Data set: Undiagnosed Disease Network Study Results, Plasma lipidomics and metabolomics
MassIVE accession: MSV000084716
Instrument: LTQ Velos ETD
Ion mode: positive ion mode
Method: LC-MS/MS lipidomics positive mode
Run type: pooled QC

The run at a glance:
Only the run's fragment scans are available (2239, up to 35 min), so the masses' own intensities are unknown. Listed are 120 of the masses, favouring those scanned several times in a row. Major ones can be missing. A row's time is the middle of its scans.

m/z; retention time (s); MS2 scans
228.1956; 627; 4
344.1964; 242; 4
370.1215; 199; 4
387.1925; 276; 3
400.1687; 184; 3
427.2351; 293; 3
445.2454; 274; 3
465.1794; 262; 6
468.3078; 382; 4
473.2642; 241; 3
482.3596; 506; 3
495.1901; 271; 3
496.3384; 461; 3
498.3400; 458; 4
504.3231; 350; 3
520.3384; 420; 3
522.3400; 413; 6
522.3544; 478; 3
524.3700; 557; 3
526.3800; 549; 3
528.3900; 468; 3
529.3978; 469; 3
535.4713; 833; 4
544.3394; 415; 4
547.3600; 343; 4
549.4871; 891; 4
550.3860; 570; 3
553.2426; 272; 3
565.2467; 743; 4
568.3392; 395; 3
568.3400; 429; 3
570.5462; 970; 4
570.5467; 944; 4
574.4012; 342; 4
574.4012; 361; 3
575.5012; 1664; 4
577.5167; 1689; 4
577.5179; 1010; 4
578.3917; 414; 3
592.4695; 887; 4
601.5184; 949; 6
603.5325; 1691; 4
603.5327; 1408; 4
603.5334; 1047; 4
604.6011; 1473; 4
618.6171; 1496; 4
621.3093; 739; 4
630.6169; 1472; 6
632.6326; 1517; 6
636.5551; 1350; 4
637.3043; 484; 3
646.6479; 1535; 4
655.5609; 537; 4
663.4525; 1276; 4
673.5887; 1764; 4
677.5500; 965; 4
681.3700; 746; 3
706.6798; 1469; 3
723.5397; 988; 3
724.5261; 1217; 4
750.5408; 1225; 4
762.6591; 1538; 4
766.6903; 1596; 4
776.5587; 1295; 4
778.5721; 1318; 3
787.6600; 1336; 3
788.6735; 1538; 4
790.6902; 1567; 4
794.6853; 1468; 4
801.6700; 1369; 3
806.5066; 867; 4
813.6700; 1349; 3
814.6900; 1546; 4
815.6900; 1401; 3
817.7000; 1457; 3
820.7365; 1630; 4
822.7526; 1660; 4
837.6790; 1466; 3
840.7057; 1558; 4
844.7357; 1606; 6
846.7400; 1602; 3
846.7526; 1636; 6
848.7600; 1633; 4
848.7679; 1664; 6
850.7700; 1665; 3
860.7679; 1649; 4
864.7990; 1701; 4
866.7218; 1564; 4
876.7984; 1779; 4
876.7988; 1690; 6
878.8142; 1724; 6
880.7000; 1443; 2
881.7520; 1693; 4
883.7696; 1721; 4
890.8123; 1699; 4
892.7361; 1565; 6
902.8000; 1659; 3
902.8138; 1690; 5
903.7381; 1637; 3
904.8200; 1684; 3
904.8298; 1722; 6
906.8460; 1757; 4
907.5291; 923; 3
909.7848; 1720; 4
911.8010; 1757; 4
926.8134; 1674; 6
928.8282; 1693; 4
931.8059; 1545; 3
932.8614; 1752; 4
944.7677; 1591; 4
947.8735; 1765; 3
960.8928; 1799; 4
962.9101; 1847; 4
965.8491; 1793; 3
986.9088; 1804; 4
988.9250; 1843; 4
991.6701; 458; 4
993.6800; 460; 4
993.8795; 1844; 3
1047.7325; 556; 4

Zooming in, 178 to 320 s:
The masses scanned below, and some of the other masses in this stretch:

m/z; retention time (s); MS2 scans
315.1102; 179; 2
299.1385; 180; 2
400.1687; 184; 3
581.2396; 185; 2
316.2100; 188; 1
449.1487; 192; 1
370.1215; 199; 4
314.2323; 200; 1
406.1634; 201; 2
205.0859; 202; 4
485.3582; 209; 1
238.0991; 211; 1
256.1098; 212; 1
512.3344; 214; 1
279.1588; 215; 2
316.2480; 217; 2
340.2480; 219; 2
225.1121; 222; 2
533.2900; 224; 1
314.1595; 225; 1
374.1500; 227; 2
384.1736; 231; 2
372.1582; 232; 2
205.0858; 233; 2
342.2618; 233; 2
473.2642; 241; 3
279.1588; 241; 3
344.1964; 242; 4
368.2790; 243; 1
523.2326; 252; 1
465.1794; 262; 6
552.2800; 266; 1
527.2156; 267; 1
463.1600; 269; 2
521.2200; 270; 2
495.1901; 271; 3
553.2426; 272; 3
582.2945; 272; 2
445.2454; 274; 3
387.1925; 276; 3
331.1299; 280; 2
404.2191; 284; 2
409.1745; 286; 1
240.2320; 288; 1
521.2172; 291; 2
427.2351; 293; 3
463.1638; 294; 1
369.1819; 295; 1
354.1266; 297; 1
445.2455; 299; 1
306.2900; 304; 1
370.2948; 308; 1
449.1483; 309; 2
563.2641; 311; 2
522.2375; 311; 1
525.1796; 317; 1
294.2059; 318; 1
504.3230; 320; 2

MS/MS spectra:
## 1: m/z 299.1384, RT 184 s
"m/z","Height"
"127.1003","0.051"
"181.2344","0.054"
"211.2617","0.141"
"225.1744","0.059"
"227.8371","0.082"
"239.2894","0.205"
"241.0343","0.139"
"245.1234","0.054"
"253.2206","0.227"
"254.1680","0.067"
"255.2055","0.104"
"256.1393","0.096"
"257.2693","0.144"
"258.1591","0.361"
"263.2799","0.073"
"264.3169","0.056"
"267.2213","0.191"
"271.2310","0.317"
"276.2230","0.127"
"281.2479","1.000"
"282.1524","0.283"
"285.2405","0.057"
Tentative composition C17H19N2O3+. A better scan would help confirm this. Some main peaks are unassigned, so the spectrum may be mixed.

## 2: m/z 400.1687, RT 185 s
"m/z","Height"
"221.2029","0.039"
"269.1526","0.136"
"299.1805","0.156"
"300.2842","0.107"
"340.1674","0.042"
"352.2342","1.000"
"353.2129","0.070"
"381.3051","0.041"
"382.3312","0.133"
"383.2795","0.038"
The ion is C21H26N3O3S+. A better scan would help confirm this. Some main peaks are unassigned, so the spectrum may be mixed.

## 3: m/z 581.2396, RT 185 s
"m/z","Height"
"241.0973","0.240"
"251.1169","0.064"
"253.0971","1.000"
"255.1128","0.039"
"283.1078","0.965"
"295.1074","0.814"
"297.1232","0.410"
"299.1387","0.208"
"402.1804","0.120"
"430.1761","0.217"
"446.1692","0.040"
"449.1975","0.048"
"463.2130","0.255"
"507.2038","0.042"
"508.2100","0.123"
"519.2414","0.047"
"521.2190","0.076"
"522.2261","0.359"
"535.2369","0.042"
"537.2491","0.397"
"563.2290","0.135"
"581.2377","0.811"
Likely formula C33H32N4O6 ([M+H]+, ion C33H33N4O6+).
Candidates for C33H32N4O6 [M+H]+, with the chance of each:
C#CC1=C(C)C(=O)NC1=Cc1[nH]c(C=C2N=C(C=C3NC(=O)C(C=C)=C3C)C(C)=C2CCC(=O)O)c(CCC(=O)O)c1C (in silico): 0.07
C=CC1=C(C)C(=Cc2[nH]c(C=C3NC(=O)C(C=CC(=O)O)=C3C)c(C)c2C=C)N=C1C=C1NC(=O)C(CCC(=O)O)=C1C (in silico): 0.03
something else: 0.90
Peak formulas, by exact mass:
241.0973 C14H13N2O2+
251.1169 C16H15N2O+
253.0971 C15H13N2O2+
283.1078 C16H15N2O3+
295.1074 C17H15N2O3+
297.1232 C17H17N2O3+
299.1387 C17H19N2O3+
402.1804 C24H24N3O3+
430.1761 C25H24N3O4+
446.1692 C25H24N3O5+
449.1975 C28H25N4O2+
521.2190 C31H29N4O4+ loss of C2H4O2
537.2491 C32H33N4O4+ loss of CO2
563.2290 C33H31N4O5+ loss of H2O
581.2377 C33H33N4O6+ (precursor)

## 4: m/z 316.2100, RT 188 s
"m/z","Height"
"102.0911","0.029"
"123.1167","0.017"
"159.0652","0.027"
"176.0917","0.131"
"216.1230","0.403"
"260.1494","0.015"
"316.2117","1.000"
[M+H]+ of C16H29NO5; best candidate, uncertain: COC(=O)CCC(=O)OCCN1C(C)(C)CC(O)CC1(C)C.
Candidates for C16H29NO5 [M+H]+, with the chance of each:
COC(=O)CCC(=O)OCCN1C(C)(C)CC(O)CC1(C)C: 0.64
C=C(CC(=O)OC)OOCCN1C(C)(C)CC(O)CC1(C)C: 0.06
COC(=O)CCC(=O)OCCN1C(C)(C)CCC(O)C1(C)C: 0.03
something else: 0.27
Peak formulas, by exact mass:
102.0911 C5H12NO+
123.1167 C9H15+
159.0652 C7H11O4+
176.0917 C7H14NO4+
216.1230 C10H18NO4+
316.2117 C16H30NO5+ (precursor)

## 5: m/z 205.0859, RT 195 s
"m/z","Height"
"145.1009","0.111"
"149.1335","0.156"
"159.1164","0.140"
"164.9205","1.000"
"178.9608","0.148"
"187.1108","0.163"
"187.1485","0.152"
Tentative composition C12H13O3+. A better scan would help confirm this.

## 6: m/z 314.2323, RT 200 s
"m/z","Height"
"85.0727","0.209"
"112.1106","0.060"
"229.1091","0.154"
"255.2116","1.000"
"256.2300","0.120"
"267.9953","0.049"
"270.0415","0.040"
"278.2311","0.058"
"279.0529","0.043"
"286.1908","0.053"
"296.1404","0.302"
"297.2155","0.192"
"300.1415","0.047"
Tentative composition C17H32NO4+. A better scan would help confirm this. Some main peaks are unassigned, so the spectrum may be mixed.

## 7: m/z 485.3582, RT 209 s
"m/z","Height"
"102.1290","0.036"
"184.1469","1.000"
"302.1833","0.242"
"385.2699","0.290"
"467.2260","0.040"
Tentative composition C26H49N2O6+. A better scan would help confirm this.

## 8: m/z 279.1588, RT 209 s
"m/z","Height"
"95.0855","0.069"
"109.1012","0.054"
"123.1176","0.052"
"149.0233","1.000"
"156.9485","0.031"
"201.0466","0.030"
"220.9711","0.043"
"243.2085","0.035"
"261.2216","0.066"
Likely formula C16H22O4 ([M+H]+, ion C16H23O4+). Class: Benzene and substituted derivatives. A better scan would help confirm this.
Peak formulas, by exact mass:
95.0855 C7H11+
109.1012 C8H13+
123.1176 C9H15+
149.0233 C8H5O3+

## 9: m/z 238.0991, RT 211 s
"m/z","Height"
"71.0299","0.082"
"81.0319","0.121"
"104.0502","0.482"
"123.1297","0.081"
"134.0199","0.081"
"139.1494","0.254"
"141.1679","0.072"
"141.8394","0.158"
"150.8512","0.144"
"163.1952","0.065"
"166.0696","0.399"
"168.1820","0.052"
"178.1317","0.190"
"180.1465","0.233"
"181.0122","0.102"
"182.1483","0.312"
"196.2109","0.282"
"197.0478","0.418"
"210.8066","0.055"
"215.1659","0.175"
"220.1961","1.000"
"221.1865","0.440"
The ion is C13H17ClNO+. This ion alone may not settle the call. Some main peaks are unassigned, so the spectrum may be mixed.

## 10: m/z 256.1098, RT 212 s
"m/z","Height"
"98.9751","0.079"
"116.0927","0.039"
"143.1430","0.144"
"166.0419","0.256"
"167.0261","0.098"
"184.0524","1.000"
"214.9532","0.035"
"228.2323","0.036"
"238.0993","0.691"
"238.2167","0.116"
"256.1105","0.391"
[M+H]+ of C13H18ClNO2; a weak lead is Radafaxine, CC1NC(C)(C)COC1(O)c1cccc(Cl)c1 or something close to it.
Candidates for C13H18ClNO2 [M+H]+, with the chance of each:
Radafaxine, CC1NC(C)(C)COC1(O)c1cccc(Cl)c1: 0.42
hydroxybupropion, CC(NC(C)(C)CO)C(=O)c1cccc(Cl)c1: 0.37
2-(4-chlorophenyl)-3,5,5-trimethylmorpholin-2-ol, CC1NC(C)(C)COC1(O)c1ccc(Cl)cc1: 0.03
something else: 0.18
Peak formulas, by exact mass:
166.0419 C9H9ClN+ loss of C4H10O2
167.0261 C9H8ClO+ loss of C4H11NO
184.0524 C9H11ClNO+ loss of C4H8O
238.0993 C13H17ClNO+ loss of H2O
256.1105 C13H19ClNO2+ (precursor)

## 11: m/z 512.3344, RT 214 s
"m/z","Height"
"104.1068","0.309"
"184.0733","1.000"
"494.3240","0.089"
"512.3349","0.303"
A weak lead: LPC 16:0;O, C24H50NO8P, [M+H]+.
Peak formulas, by exact mass:
104.1068 C5H14NO+
184.0733 C5H15NO4P+
494.3240 C24H49NO7P+ loss of H2O
512.3349 C24H51NO8P+ (precursor)

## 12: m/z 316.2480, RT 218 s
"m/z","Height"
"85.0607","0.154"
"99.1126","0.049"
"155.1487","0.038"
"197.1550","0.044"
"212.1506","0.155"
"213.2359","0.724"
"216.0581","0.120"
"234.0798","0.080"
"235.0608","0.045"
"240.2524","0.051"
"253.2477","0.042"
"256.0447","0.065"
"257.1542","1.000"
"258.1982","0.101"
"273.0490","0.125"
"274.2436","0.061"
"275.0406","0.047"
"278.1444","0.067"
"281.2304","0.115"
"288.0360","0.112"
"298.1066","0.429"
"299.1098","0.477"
The ion is C17H34NO4+. A better scan would help confirm this. Some main peaks are unassigned, so the spectrum may be mixed.

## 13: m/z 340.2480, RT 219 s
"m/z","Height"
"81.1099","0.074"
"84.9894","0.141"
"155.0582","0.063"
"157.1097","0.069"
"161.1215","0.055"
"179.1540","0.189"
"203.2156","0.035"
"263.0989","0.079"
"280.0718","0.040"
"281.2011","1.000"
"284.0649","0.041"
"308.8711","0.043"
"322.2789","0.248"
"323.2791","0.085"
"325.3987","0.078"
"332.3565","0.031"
Tentative composition C19H34NO4+. A better scan would help confirm this.

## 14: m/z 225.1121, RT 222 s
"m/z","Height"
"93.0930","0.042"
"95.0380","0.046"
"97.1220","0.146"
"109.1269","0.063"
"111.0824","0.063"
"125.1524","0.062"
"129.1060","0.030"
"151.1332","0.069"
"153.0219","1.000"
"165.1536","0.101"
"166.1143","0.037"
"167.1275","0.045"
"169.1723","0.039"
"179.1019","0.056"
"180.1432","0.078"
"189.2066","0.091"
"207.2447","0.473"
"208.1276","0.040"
Tentative composition C12H17O4+. A better scan would help confirm this. Some main peaks are unassigned, so the spectrum may be mixed.

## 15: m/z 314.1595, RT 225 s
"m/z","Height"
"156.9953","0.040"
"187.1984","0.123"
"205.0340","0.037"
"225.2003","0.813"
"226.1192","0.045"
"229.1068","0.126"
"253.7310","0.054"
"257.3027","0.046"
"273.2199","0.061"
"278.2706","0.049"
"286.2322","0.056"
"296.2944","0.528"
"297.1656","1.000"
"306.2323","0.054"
Tentative composition C15H24NO6+. A better scan would help confirm this. Some main peaks are unassigned, so the spectrum may be mixed.

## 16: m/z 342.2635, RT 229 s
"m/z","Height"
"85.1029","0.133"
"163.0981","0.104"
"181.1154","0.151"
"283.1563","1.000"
Tentative composition C19H36NO4+. A better scan would help confirm this. Some main peaks are unassigned, so the spectrum may be mixed.

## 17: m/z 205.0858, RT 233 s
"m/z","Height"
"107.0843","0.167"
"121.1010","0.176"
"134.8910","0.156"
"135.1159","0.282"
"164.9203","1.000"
Tentative composition C12H13O3+. A better scan would help confirm this.

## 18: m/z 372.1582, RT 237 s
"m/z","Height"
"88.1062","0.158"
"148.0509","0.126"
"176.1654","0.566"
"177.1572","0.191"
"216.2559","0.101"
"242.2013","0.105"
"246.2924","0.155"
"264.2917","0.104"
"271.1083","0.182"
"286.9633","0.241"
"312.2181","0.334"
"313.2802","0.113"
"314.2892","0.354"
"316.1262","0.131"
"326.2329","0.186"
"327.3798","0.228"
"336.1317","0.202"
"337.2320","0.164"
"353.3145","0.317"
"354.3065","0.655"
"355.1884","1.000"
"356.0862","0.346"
The ion is C19H23ClN5O+. A better scan would help confirm this. Some main peaks are unassigned, so the spectrum may be mixed.

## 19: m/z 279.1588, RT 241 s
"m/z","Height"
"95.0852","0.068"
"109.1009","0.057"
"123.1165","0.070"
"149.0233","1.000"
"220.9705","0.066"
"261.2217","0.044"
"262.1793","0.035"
[M+H]+ of C16H22O4; a weak lead is Dibutyl phthalate, CCCCOC(=O)c1ccccc1C(=O)OCCCC or something close to it.
Peak formulas, by exact mass:
95.0852 C7H11+
109.1009 C8H13+
123.1165 C9H15+
149.0233 C8H5O3+

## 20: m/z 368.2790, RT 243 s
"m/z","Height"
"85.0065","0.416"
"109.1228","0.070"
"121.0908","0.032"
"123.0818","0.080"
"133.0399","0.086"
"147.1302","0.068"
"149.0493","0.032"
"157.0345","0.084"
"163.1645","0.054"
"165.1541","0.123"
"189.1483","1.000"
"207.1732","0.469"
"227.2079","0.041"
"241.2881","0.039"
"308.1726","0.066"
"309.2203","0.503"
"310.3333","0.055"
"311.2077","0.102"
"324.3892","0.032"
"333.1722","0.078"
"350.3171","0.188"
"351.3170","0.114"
Tentative composition C21H38NO4+.

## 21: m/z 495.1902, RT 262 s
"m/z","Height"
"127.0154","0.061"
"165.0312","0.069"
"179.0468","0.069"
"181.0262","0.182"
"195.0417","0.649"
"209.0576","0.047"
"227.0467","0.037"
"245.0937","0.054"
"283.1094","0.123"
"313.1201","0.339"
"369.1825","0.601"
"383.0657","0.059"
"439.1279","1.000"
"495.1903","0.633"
Neutral losses: C4H8 to 439.1279. Formula candidates: C21H37O9P2+ 0.77. If right, neutral C21H36O9P2, [M+H]+. Under C21H37O9P2+: assigned ions: 439.1279 C17H29O9P2+, 383.0657 C13H21O9P2+, 369.1825 C19H30O5P+, 313.1201 C15H22O5P+, 283.1094 C14H20O4P+, 245.0937 C11H18O4P+, 209.0576 C7H14O5P+, 195.0417 C6H12O5P+, 181.0262 C5H10O5P+, 179.0468 C6H12O4P+, 165.0312 C5H10O4P+, 127.0154 C2H8O4P+. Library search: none.

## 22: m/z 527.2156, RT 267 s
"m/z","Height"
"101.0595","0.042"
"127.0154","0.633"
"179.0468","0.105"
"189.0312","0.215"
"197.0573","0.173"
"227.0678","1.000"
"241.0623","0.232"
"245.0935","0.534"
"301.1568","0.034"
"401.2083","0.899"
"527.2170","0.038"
Likely formula C22H40O10P2 ([M+H]+, ion C22H41O10P2+).
Candidates for C22H40O10P2 [M+H]+, with the chance of each:
COP(=O)(OC)OCC(CO)(CO)COP(=O)(OC)Oc1ccc(C(C)(C)C)cc1C(C)(C)C (in silico): 0.14
something else: 0.86
Peak formulas, by exact mass:
101.0595 C5H9O2+
127.0154 C2H8O4P+
179.0468 C6H12O4P+
189.0312 C7H10O4P+
197.0573 C6H14O5P+
227.0678 C7H16O6P+
241.0623 C11H14O4P+
245.0935 C11H18O4P+
401.2083 C20H34O6P+
527.2170 C22H41O10P2+ (precursor)

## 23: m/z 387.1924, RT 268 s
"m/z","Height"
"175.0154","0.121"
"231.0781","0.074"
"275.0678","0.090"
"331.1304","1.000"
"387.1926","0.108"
Neutral losses: C4H8 to 331.1304. Formula candidates: C19H32O6P+ 0.50. If right, neutral C19H31O6P, [M+H]+. Under C19H32O6P+: peaks explained: 331.1304 C15H24O6P+, 275.0678 C11H16O6P+, 231.0781 C10H16O4P+, 175.0154 C6H8O4P+. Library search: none.

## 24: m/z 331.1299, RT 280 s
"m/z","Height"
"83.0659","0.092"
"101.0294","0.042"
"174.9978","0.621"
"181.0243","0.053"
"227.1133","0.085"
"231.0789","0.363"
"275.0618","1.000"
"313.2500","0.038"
Tentative composition C18H15N6O+. Possibly formed in the source. Some main peaks are unassigned, so the spectrum may be mixed.

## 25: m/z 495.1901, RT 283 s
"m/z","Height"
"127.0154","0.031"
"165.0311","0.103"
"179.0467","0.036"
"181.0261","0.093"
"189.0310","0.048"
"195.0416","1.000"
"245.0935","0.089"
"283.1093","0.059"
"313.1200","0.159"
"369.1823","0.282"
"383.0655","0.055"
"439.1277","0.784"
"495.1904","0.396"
Neutral losses: C4H8 to 439.1277. Formula candidates: C21H37O9P2+ 0.80. If right, neutral C21H36O9P2, [M+H]+. Under C21H37O9P2+: assigned product ions: 439.1277 C17H29O9P2+, 383.0655 C13H21O9P2+, 369.1823 C19H30O5P+, 313.1200 C15H22O5P+, 283.1093 C14H20O4P+, 245.0935 C11H18O4P+, 195.0416 C6H12O5P+, 189.0310 C7H10O4P+, 181.0261 C5H10O5P+, 165.0311 C5H10O4P+. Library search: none.

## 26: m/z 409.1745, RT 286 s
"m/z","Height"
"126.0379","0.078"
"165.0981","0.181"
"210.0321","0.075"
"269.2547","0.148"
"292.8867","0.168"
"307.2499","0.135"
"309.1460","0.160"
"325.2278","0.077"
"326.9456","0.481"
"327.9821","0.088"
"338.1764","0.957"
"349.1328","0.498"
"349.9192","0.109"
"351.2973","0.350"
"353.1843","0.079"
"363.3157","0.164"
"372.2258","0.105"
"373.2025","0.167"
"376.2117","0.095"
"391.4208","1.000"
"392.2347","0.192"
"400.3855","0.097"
Tentative composition C23H25N2O5+. A better scan would help confirm this.

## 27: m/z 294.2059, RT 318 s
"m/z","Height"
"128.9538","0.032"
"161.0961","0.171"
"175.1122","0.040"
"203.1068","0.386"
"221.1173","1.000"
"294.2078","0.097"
The ion is C17H28NO3+.
Peak formulas, by exact mass:
161.0961 C11H13O+
175.1122 C12H15O+
221.1173 C13H17O3+ loss of C4H11N
294.2078 C17H28NO3+ (precursor)

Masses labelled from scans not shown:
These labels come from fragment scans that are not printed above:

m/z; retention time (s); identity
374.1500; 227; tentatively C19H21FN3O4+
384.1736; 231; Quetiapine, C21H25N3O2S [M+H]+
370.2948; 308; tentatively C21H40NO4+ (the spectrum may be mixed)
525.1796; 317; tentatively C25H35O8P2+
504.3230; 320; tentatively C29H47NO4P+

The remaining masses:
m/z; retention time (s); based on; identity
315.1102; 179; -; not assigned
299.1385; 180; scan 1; tentatively C17H19N2O3+ (the spectrum may be mixed)
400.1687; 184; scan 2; probably C21H26N3O3S+ (the spectrum may be mixed)
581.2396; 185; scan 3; probably C33H32N4O6 [M+H]+
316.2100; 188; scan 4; tentatively COC(=O)CCC(=O)OCCN1C(C)(C)CC(O)CC1(C)C, C16H29NO5 [M+H]+, usually a lab contaminant
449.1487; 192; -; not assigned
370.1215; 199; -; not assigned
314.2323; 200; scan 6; tentatively C17H32NO4+ (the spectrum may be mixed)
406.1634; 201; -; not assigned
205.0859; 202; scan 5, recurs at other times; tentatively C12H13O3+ (perhaps background, or a peak's tail)
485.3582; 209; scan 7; tentatively C26H49N2O6+
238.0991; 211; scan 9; probably C13H17ClNO+ (the spectrum may be mixed)
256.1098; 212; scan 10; tentatively Radafaxine or an isomer, C13H18ClNO2 [M+H]+
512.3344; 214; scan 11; tentatively LPC 16:0;O, C24H50NO8P [M+H]+
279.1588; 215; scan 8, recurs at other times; probably C16H22O4 [M+H]+ (perhaps background, or a peak's tail)
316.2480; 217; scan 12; probably C17H34NO4+ (the spectrum may be mixed)
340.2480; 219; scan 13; tentatively C19H34NO4+
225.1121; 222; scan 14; tentatively C12H17O4+ (the spectrum may be mixed)
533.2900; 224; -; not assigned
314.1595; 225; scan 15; tentatively C15H24NO6+ (the spectrum may be mixed)
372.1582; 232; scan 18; probably C19H23ClN5O+ (the spectrum may be mixed)
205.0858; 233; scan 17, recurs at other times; tentatively C12H13O3+ (perhaps background, or a peak's tail)
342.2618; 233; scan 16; tentatively C19H36NO4+ (the spectrum may be mixed)
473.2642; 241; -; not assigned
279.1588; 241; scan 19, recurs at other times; tentatively Dibutyl phthalate or an isomer, C16H22O4 [M+H]+, usually a lab contaminant (perhaps background, or a peak's tail)
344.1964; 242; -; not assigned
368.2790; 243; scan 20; tentatively C21H38NO4+
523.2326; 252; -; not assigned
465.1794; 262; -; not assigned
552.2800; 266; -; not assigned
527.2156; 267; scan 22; probably C22H40O10P2 [M+H]+
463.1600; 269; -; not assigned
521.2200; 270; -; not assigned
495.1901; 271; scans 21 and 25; not assigned
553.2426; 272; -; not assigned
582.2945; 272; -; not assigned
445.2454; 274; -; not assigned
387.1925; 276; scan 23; not assigned
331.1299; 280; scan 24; tentatively C18H15N6O+ (the spectrum may be mixed)
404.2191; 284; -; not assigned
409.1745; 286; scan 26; tentatively C23H25N2O5+
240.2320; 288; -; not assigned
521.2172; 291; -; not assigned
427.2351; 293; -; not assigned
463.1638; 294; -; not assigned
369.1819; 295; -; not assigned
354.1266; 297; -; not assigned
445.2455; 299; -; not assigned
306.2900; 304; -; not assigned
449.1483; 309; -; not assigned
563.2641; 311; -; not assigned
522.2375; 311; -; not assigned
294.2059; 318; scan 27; C17H28NO3+